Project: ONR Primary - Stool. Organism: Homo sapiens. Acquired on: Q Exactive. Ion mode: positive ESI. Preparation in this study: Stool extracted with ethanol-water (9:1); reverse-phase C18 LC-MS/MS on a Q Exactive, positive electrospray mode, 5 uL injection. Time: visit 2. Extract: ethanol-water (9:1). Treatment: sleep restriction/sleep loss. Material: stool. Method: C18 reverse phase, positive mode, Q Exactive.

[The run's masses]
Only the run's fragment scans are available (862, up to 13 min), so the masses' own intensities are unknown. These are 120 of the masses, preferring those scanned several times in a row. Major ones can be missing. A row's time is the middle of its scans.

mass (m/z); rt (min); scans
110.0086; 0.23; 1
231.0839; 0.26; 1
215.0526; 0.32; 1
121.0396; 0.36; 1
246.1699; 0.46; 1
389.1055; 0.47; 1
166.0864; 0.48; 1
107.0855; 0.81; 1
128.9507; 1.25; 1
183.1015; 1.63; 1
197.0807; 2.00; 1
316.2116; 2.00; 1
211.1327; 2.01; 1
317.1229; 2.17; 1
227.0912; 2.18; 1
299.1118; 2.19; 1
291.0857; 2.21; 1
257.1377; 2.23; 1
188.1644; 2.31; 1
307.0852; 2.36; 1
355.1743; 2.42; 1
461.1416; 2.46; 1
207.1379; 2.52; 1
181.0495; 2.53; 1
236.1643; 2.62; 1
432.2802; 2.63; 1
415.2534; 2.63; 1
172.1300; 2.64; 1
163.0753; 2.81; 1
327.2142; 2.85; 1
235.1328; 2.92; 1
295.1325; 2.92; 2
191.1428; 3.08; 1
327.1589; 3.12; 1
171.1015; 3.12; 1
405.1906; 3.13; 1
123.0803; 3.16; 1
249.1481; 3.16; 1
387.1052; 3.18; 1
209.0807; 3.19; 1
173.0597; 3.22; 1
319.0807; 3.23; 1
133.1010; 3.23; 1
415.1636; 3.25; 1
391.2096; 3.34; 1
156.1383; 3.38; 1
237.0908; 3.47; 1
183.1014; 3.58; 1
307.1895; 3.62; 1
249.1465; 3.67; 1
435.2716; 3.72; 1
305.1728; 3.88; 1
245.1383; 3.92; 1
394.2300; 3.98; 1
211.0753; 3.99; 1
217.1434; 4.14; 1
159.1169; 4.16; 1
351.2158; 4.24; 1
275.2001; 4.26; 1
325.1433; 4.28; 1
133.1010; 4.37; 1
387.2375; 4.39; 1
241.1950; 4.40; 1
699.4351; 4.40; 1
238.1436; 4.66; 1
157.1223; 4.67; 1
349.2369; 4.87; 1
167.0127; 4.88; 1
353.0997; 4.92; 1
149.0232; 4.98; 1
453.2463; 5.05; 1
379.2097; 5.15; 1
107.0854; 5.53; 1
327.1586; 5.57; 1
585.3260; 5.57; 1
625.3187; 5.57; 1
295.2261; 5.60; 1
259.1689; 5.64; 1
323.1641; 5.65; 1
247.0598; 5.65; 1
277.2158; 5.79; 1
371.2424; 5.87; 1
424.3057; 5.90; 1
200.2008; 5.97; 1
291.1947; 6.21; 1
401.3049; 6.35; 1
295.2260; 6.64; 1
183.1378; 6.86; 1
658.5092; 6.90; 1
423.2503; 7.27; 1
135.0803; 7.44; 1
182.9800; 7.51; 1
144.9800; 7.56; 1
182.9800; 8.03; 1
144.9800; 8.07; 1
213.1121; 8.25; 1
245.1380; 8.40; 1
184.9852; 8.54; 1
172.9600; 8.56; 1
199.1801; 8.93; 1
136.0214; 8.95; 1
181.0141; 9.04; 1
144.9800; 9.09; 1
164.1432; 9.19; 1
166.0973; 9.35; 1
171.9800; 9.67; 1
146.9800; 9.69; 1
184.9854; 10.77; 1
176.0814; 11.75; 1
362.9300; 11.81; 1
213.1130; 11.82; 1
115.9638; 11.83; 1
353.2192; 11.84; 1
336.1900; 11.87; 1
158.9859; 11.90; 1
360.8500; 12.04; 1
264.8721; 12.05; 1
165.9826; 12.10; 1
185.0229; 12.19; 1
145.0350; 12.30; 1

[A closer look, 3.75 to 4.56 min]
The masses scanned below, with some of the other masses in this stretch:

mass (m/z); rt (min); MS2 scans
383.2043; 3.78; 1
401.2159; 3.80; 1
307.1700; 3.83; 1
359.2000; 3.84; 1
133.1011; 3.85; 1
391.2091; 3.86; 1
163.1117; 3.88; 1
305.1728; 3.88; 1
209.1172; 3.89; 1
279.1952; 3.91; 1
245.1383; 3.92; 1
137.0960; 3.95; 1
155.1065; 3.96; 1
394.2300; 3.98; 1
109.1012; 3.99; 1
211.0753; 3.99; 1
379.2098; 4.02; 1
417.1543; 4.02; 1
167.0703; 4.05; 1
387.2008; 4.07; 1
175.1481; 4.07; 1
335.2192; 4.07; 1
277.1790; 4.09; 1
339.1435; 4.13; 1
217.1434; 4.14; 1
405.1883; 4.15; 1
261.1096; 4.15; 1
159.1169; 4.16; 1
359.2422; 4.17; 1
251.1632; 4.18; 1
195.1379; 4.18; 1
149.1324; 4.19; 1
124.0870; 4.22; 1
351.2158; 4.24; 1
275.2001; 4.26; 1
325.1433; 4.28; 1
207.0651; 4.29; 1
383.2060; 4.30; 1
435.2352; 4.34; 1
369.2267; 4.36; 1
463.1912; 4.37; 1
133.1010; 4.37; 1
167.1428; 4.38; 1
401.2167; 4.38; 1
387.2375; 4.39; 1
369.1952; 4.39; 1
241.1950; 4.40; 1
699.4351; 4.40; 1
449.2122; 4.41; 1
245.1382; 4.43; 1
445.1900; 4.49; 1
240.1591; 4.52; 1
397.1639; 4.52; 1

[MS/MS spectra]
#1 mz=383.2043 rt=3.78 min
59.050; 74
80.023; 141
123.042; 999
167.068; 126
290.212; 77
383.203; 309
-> Tentative composition C18H32NaO7+. A better scan would help confirm this.
Candidates for C18H32O7 [M+Na]+, with the chance of each:
  Tributyl citrate, CCCCOC(=O)CC(O)(CC(=O)OCCCC)C(=O)OCCCC (38%)
  none of these (62%)
Peak formulas, by exact mass:
  383.203: C18H32NaO7+ (precursor)
  167.068: C7H12NaO3+
  123.042: C5H8NaO2+
  59.050: C3H7O+

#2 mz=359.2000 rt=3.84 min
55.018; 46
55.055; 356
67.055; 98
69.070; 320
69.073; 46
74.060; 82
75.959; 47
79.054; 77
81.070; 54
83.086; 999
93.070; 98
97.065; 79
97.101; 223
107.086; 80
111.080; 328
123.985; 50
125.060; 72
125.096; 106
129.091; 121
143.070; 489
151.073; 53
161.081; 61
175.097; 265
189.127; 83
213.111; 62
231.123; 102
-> Small ions: 143.070 C7H11O3+, 129.091 C7H13O2+, 125.096 C8H13O+, 125.060 C7H9O2+, 111.080 C7H11O+, 107.086 C8H11+, 97.101 C7H13+, 97.065 C6H9O+, 93.070 C7H9+, 83.086 C6H11+, 81.070 C6H9+, 79.054 C6H7+, 74.060 C3H8NO+, 69.070 C5H9+, 67.055 C5H7+, 55.055 C4H7+. Formula candidates: C17H31N2O4S+ 0.16.

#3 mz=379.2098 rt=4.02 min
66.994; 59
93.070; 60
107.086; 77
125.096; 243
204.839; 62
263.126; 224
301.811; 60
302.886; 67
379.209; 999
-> Small ions: 125.096 C8H13O+, 107.086 C8H11+, 93.070 C7H9+.

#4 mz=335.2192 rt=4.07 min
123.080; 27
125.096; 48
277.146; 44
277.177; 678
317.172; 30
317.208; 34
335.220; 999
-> Ion C18H32NaO4+, likely [M+Na]+ of C18H32O4; structure open.
Peak formulas, by exact mass:
  335.220: C18H32NaO4+ (precursor)
  317.208: C18H30NaO3+ (loss of H2O)
  277.177: C15H26NaO3+ (loss of C3H6O)
  125.096: C8H13O+
  123.080: C8H11O+

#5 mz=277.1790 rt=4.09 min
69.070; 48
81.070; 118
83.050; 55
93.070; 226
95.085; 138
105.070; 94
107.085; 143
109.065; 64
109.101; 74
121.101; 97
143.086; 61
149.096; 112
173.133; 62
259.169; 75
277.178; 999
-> The ion is C17H25O3+.
Peak formulas, by exact mass:
  277.178: C17H25O3+ (precursor)
  259.169: C17H23O2+ (loss of H2O)
  173.133: C13H17+ (loss of C4H8O3)
  149.096: C10H13O+ (loss of C7H12O2)
  143.086: C11H11+ (loss of C6H14O3)
  121.101: C9H13+ (loss of C8H12O3)
  109.101: C8H13+ (loss of C9H12O3)
  109.065: C7H9O+ (loss of C10H16O2)
  107.085: C8H11+ (loss of C9H14O3)
  105.070: C8H9+ (loss of C9H16O3)
  95.085: C7H11+ (loss of C10H14O3)
  93.070: C7H9+ (loss of C10H16O3)
  83.050: C5H7O+ (loss of C12H18O2)
  81.070: C6H9+ (loss of C11H16O3)
  69.070: C5H9+

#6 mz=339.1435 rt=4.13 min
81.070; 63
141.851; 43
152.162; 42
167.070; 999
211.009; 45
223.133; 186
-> Formula candidates: C17H23O7+ 0.75. If right, neutral C17H22O7, [M+H]+. If C17H23O7+: peaks explained: 223.133 C13H19O3+, 167.070 C9H11O3+, 81.070 C6H9+.

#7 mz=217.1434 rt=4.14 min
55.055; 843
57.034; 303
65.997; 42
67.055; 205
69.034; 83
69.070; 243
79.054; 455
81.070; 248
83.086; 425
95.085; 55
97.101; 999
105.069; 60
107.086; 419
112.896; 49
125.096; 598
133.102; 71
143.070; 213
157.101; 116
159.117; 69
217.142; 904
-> The ion is C11H21O4+.
Peak formulas, by exact mass:
  217.142: C11H21O4+ (precursor)
  143.070: C7H11O3+ (loss of C4H10O)
  133.102: C10H13+
  125.096: C8H13O+ (loss of C3H8O3)
  107.086: C8H11+
  105.069: C8H9+
  97.101: C7H13+ (loss of C4H8O4)
  95.085: C7H11+ (loss of C4H10O4)
  83.086: C6H11+ (loss of C5H10O4)
  81.070: C6H9+ (loss of C5H12O4)
  79.054: C6H7+
  69.070: C5H9+ (loss of C6H12O4)
  69.034: C4H5O+ (loss of C7H16O3)
  67.055: C5H7+ (loss of C6H14O4)
  57.034: C3H5O+ (loss of C8H16O3)
  55.055: C4H7+ (loss of C7H14O4)

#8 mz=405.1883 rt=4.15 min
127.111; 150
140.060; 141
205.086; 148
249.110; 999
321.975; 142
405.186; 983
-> The ion is C20H30NaO7+.
Candidates for C20H30O7 [M+Na]+, with the chance of each:
  CC(=O)C1CCC(C(=O)OCCOCCOC(=O)C2CCC(C(C)=O)C2)C1 (14%)
  Botcinin I, CCCCC(=O)C=CC(=O)OC1C(C)OC2(C)C(O)C(C)C(=O)OC2C1C (4%)
  none of these (82%)
Peak formulas, by exact mass:
  405.186: C20H30NaO7+ (precursor)
  249.110: C12H18NaO4+ (loss of C8H12O3)
  205.086: C12H13O3+
  127.111: C8H15O+

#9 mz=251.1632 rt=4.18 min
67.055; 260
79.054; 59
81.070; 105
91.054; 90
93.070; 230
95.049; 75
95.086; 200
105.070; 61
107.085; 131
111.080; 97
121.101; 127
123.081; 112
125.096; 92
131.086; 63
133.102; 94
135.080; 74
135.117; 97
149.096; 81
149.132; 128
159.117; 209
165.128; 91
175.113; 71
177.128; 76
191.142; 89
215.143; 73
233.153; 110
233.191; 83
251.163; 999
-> The ion is C15H23O3+.
Peak formulas, by exact mass:
  251.163: C15H23O3+ (precursor)
  233.153: C15H21O2+ (loss of H2O)
  215.143: C15H19O+ (loss of 2 H2O)
  191.142: C13H19O+ (loss of C2H4O2)
  177.128: C12H17O+ (loss of C3H6O2)
  165.128: C11H17O+ (loss of C4H6O2)
  159.117: C12H15+ (loss of C3H8O3)
  149.132: C11H17+ (loss of C4H6O3)
  149.096: C10H13O+ (loss of C5H10O2)
  135.117: C10H15+ (loss of C5H8O3)
  135.080: C9H11O+ (loss of C6H12O2)
  133.102: C10H13+ (loss of C5H10O3)
  131.086: C10H11+ (loss of C5H12O3)
  125.096: C8H13O+ (loss of C7H10O2)
  123.081: C8H11O+ (loss of C7H12O2)
  121.101: C9H13+ (loss of C6H10O3)
  111.080: C7H11O+ (loss of C8H12O2)
  107.085: C8H11+ (loss of C7H12O3)
  105.070: C8H9+ (loss of C7H14O3)
  95.086: C7H11+ (loss of C8H12O3)
  95.049: C6H7O+ (loss of C9H16O2)
  93.070: C7H9+ (loss of C8H14O3)
  91.054: C7H7+ (loss of C8H16O3)
  81.070: C6H9+ (loss of C9H14O3)
  79.054: C6H7+ (loss of C9H16O3)
  67.055: C5H7+ (loss of C10H16O3)

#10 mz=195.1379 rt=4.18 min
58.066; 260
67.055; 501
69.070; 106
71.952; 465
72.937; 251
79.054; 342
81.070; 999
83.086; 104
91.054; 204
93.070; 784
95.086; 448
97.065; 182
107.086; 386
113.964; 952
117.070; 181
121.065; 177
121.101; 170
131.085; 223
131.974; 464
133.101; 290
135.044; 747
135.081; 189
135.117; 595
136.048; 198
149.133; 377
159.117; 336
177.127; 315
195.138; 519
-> The ion is C12H19O2+.
Peak formulas, by exact mass:
  195.138: C12H19O2+ (precursor)
  177.127: C12H17O+ (loss of H2O)
  159.117: C12H15+ (loss of 2 H2O)
  149.133: C11H17+ (loss of CH2O2)
  135.117: C10H15+ (loss of C2H4O2)
  135.081: C9H11O+ (loss of C3H8O)
  133.101: C10H13+ (loss of C2H6O2)
  131.085: C10H11+
  121.101: C9H13+ (loss of C3H6O2)
  121.065: C8H9O+ (loss of C4H10O)
  117.070: C9H9+
  107.086: C8H11+ (loss of C4H8O2)
  97.065: C6H9O+ (loss of C6H10O)
  95.086: C7H11+ (loss of C5H8O2)
  93.070: C7H9+ (loss of C5H10O2)
  91.054: C7H7+ (loss of C5H12O2)
  83.086: C6H11+ (loss of C6H8O2)
  81.070: C6H9+ (loss of C6H10O2)
  79.054: C6H7+ (loss of C6H12O2)
  69.070: C5H9+ (loss of C7H10O2)
  67.055: C5H7+ (loss of C7H12O2)

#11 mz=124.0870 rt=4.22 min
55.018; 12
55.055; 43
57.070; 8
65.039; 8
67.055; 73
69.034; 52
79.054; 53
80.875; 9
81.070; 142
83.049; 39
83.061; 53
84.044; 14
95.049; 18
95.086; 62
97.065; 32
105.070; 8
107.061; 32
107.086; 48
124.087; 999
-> The ion is C6H10N3+.

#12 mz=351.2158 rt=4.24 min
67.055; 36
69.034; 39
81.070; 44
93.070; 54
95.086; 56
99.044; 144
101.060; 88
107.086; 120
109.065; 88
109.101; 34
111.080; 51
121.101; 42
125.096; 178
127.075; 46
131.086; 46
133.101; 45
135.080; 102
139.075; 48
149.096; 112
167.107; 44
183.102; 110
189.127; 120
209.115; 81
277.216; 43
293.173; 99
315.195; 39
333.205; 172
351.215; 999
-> The ion is C20H31O5+.
Peak formulas, by exact mass:
  351.215: C20H31O5+ (precursor)
  333.205: C20H29O4+ (loss of H2O)
  315.195: C20H27O3+ (loss of 2 H2O)
  277.216: C18H29O2+ (loss of C2H2O3)
  189.127: C13H17O+ (loss of C7H14O4)
  183.102: C10H15O3+ (loss of C10H16O2)
  167.107: C10H15O2+ (loss of C10H16O3)
  149.096: C10H13O+
  139.075: C8H11O2+
  135.080: C9H11O+
  133.101: C10H13+
  131.086: C10H11+
  127.075: C7H11O2+
  125.096: C8H13O+
  121.101: C9H13+
  111.080: C7H11O+
  109.101: C8H13+
  109.065: C7H9O+
  107.086: C8H11+
  101.060: C5H9O2+
  99.044: C5H7O2+
  95.086: C7H11+
  93.070: C7H9+
  81.070: C6H9+
  69.034: C4H5O+
  67.055: C5H7+

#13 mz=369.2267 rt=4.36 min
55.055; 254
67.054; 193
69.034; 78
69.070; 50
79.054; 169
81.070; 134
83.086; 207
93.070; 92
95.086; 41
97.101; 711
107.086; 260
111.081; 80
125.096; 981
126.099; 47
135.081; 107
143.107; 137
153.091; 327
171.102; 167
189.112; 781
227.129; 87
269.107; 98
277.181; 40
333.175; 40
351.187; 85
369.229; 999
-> The ion is C20H33O6+.
Peak formulas, by exact mass:
  369.229: C20H33O6+ (precursor)
  277.181: C17H25O3+ (loss of C3H8O3)
  227.129: C12H19O4+ (loss of C8H14O2)
  189.112: C9H17O4+ (loss of C11H16O2)
  171.102: C9H15O3+ (loss of C11H18O3)
  153.091: C9H13O2+
  143.107: C8H15O2+
  135.081: C9H11O+
  125.096: C8H13O+
  111.081: C7H11O+
  107.086: C8H11+
  97.101: C7H13+
  95.086: C7H11+
  93.070: C7H9+
  83.086: C6H11+
  81.070: C6H9+
  79.054: C6H7+
  69.070: C5H9+
  69.034: C4H5O+
  67.054: C5H7+
  55.055: C4H7+

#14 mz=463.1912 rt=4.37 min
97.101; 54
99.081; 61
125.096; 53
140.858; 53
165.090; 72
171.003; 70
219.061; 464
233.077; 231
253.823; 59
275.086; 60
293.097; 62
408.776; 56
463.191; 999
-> Small ions: 125.096 C8H13O+, 99.081 C6H11O+, 97.101 C7H13+.

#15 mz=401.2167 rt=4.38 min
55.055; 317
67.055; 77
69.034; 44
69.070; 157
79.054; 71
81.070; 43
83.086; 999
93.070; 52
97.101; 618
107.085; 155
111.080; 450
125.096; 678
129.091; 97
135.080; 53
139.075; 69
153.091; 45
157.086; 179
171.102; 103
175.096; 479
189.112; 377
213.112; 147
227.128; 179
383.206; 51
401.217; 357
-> Tentative composition C20H33O8+.
Peak formulas, by exact mass:
  401.217: C20H33O8+ (precursor)
  383.206: C20H31O7+ (loss of H2O)
  227.128: C12H19O4+ (loss of C8H14O4)
  213.112: C11H17O4+ (loss of C9H16O4)
  189.112: C9H17O4+
  175.096: C8H15O4+
  171.102: C9H15O3+
  157.086: C8H13O3+
  153.091: C9H13O2+
  139.075: C8H11O2+
  135.080: C9H11O+
  129.091: C7H13O2+
  125.096: C8H13O+
  111.080: C7H11O+
  107.085: C8H11+
  97.101: C7H13+
  93.070: C7H9+
  83.086: C6H11+
  81.070: C6H9+
  79.054: C6H7+
  69.070: C5H9+
  69.034: C4H5O+
  67.055: C5H7+
  55.055: C4H7+

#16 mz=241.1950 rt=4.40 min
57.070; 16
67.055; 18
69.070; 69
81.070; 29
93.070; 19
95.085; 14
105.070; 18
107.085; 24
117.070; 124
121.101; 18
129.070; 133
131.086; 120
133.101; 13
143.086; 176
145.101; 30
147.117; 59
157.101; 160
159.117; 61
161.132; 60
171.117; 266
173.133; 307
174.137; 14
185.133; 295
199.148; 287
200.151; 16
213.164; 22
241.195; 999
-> The ion is C18H25+.
Peak formulas, by exact mass:
  241.195: C18H25+ (precursor)
  213.164: C16H21+ (loss of C2H4)
  199.148: C15H19+ (loss of C3H6)
  185.133: C14H17+ (loss of C4H8)
  173.133: C13H17+ (loss of C5H8)
  171.117: C13H15+ (loss of C5H10)
  161.132: C12H17+ (loss of C6H8)
  159.117: C12H15+ (loss of C6H10)
  157.101: C12H13+ (loss of C6H12)
  147.117: C11H15+ (loss of C7H10)
  145.101: C11H13+ (loss of C7H12)
  143.086: C11H11+ (loss of C7H14)
  133.101: C10H13+ (loss of C8H12)
  131.086: C10H11+ (loss of C8H14)
  129.070: C10H9+ (loss of C8H16)
  121.101: C9H13+ (loss of C9H12)
  117.070: C9H9+ (loss of C9H16)
  107.085: C8H11+ (loss of C10H14)
  105.070: C8H9+ (loss of C10H16)
  95.085: C7H11+ (loss of C11H14)
  93.070: C7H9+ (loss of C11H16)
  81.070: C6H9+ (loss of C12H16)
  69.070: C5H9+ (loss of C13H16)
  67.055: C5H7+ (loss of C13H18)
  57.070: C4H9+ (loss of C14H16)

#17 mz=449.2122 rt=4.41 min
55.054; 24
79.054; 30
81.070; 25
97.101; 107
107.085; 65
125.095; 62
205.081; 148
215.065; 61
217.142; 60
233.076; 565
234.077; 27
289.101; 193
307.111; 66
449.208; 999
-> Small ions: 107.085 C8H11+, 97.101 C7H13+, 79.054 C6H7+.

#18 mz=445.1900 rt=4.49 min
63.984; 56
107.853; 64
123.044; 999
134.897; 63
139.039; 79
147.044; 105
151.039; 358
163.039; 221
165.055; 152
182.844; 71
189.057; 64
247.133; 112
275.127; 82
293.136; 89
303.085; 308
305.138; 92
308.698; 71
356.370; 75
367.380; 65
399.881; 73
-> Small ions: 139.039 C7H7O3+, 123.044 C7H7O2+.

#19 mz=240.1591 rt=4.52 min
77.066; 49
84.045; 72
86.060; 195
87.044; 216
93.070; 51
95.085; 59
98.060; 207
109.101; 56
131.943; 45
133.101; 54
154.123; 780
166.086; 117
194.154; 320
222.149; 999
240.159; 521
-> Ion C13H22NO3+, likely [M+H]+ of C13H21NO3; structure open.
Peak formulas, by exact mass:
  240.159: C13H22NO3+ (precursor)
  222.149: C13H20NO2+ (loss of H2O)
  194.154: C12H20NO+ (loss of CH2O2)
  166.086: C9H12NO2+ (loss of C4H10O)
  154.123: C9H16NO+ (loss of C4H6O2)
  133.101: C10H13+ (loss of C3H9NO3)
  109.101: C8H13+ (loss of C5H9NO3)
  98.060: C5H8NO+ (loss of C8H14O2)
  95.085: C7H11+ (loss of C6H11NO3)
  93.070: C7H9+ (loss of C6H13NO3)
  87.044: C4H7O2+ (loss of C9H15NO)
  86.060: C4H8NO+ (loss of C9H14O2)
  84.045: C4H6NO+ (loss of C9H16O2)

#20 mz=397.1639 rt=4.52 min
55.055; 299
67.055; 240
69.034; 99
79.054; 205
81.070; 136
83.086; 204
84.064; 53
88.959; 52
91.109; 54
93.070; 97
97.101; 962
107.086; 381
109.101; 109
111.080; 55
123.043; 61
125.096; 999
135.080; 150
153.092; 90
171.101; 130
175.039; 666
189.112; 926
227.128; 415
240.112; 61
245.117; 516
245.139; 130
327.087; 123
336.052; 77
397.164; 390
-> Tentative composition C23H25O6+.
Peak formulas, by exact mass:
  397.164: C23H25O6+ (precursor)
  327.087: C18H15O6+ (loss of C5H10)
  245.117: C15H17O3+ (loss of C8H8O3)
  227.128: C12H19O4+ (loss of C11H6O2)
  189.112: C9H17O4+
  175.039: C10H7O3+
  171.101: C9H15O3+
  153.092: C9H13O2+
  135.080: C9H11O+
  125.096: C8H13O+
  123.043: C7H7O2+
  111.080: C7H11O+
  109.101: C8H13+
  107.086: C8H11+
  97.101: C7H13+
  93.070: C7H9+
  83.086: C6H11+
  81.070: C6H9+
  79.054: C6H7+
  69.034: C4H5O+
  67.055: C5H7+
  55.055: C4H7+

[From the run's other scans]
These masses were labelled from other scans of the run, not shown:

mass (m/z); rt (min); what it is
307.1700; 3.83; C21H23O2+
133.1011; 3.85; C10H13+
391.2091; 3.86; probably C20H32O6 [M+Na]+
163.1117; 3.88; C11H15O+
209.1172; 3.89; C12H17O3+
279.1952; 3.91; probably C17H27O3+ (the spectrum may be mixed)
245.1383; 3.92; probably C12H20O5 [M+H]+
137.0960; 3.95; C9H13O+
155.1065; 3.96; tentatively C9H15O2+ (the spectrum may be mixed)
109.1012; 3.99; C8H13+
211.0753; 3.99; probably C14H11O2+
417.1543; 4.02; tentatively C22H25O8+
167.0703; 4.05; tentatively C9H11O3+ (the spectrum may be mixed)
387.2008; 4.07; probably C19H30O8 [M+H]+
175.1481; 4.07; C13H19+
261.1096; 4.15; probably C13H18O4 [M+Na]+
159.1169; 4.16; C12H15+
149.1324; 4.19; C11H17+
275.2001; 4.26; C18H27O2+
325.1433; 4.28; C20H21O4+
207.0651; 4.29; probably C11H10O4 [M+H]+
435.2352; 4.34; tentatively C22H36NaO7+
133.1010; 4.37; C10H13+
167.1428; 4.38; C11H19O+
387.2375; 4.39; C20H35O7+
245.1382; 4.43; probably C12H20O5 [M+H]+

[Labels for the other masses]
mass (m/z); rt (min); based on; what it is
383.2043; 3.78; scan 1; tentatively C18H32NaO7+
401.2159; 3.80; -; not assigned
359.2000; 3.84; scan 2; not assigned
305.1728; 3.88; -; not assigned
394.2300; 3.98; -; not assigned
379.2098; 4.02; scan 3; not assigned
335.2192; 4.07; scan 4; probably C18H32O4 [M+Na]+
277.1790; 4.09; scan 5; C17H25O3+
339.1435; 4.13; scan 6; not assigned
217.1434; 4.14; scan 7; C11H21O4+
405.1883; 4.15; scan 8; C20H30NaO7+
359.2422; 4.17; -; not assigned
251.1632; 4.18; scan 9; C15H23O3+
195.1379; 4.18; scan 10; C12H19O2+
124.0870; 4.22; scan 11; probably C6H10N3+
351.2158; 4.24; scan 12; C20H31O5+
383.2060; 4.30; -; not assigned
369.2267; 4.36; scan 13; C20H33O6+
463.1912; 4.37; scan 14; not assigned
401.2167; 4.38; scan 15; tentatively C20H33O8+
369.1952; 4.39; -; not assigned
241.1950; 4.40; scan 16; C18H25+
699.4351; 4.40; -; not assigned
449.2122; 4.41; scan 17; not assigned
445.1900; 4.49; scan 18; not assigned
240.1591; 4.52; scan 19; probably C13H21NO3 [M+H]+
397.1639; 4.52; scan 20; tentatively C23H25O6+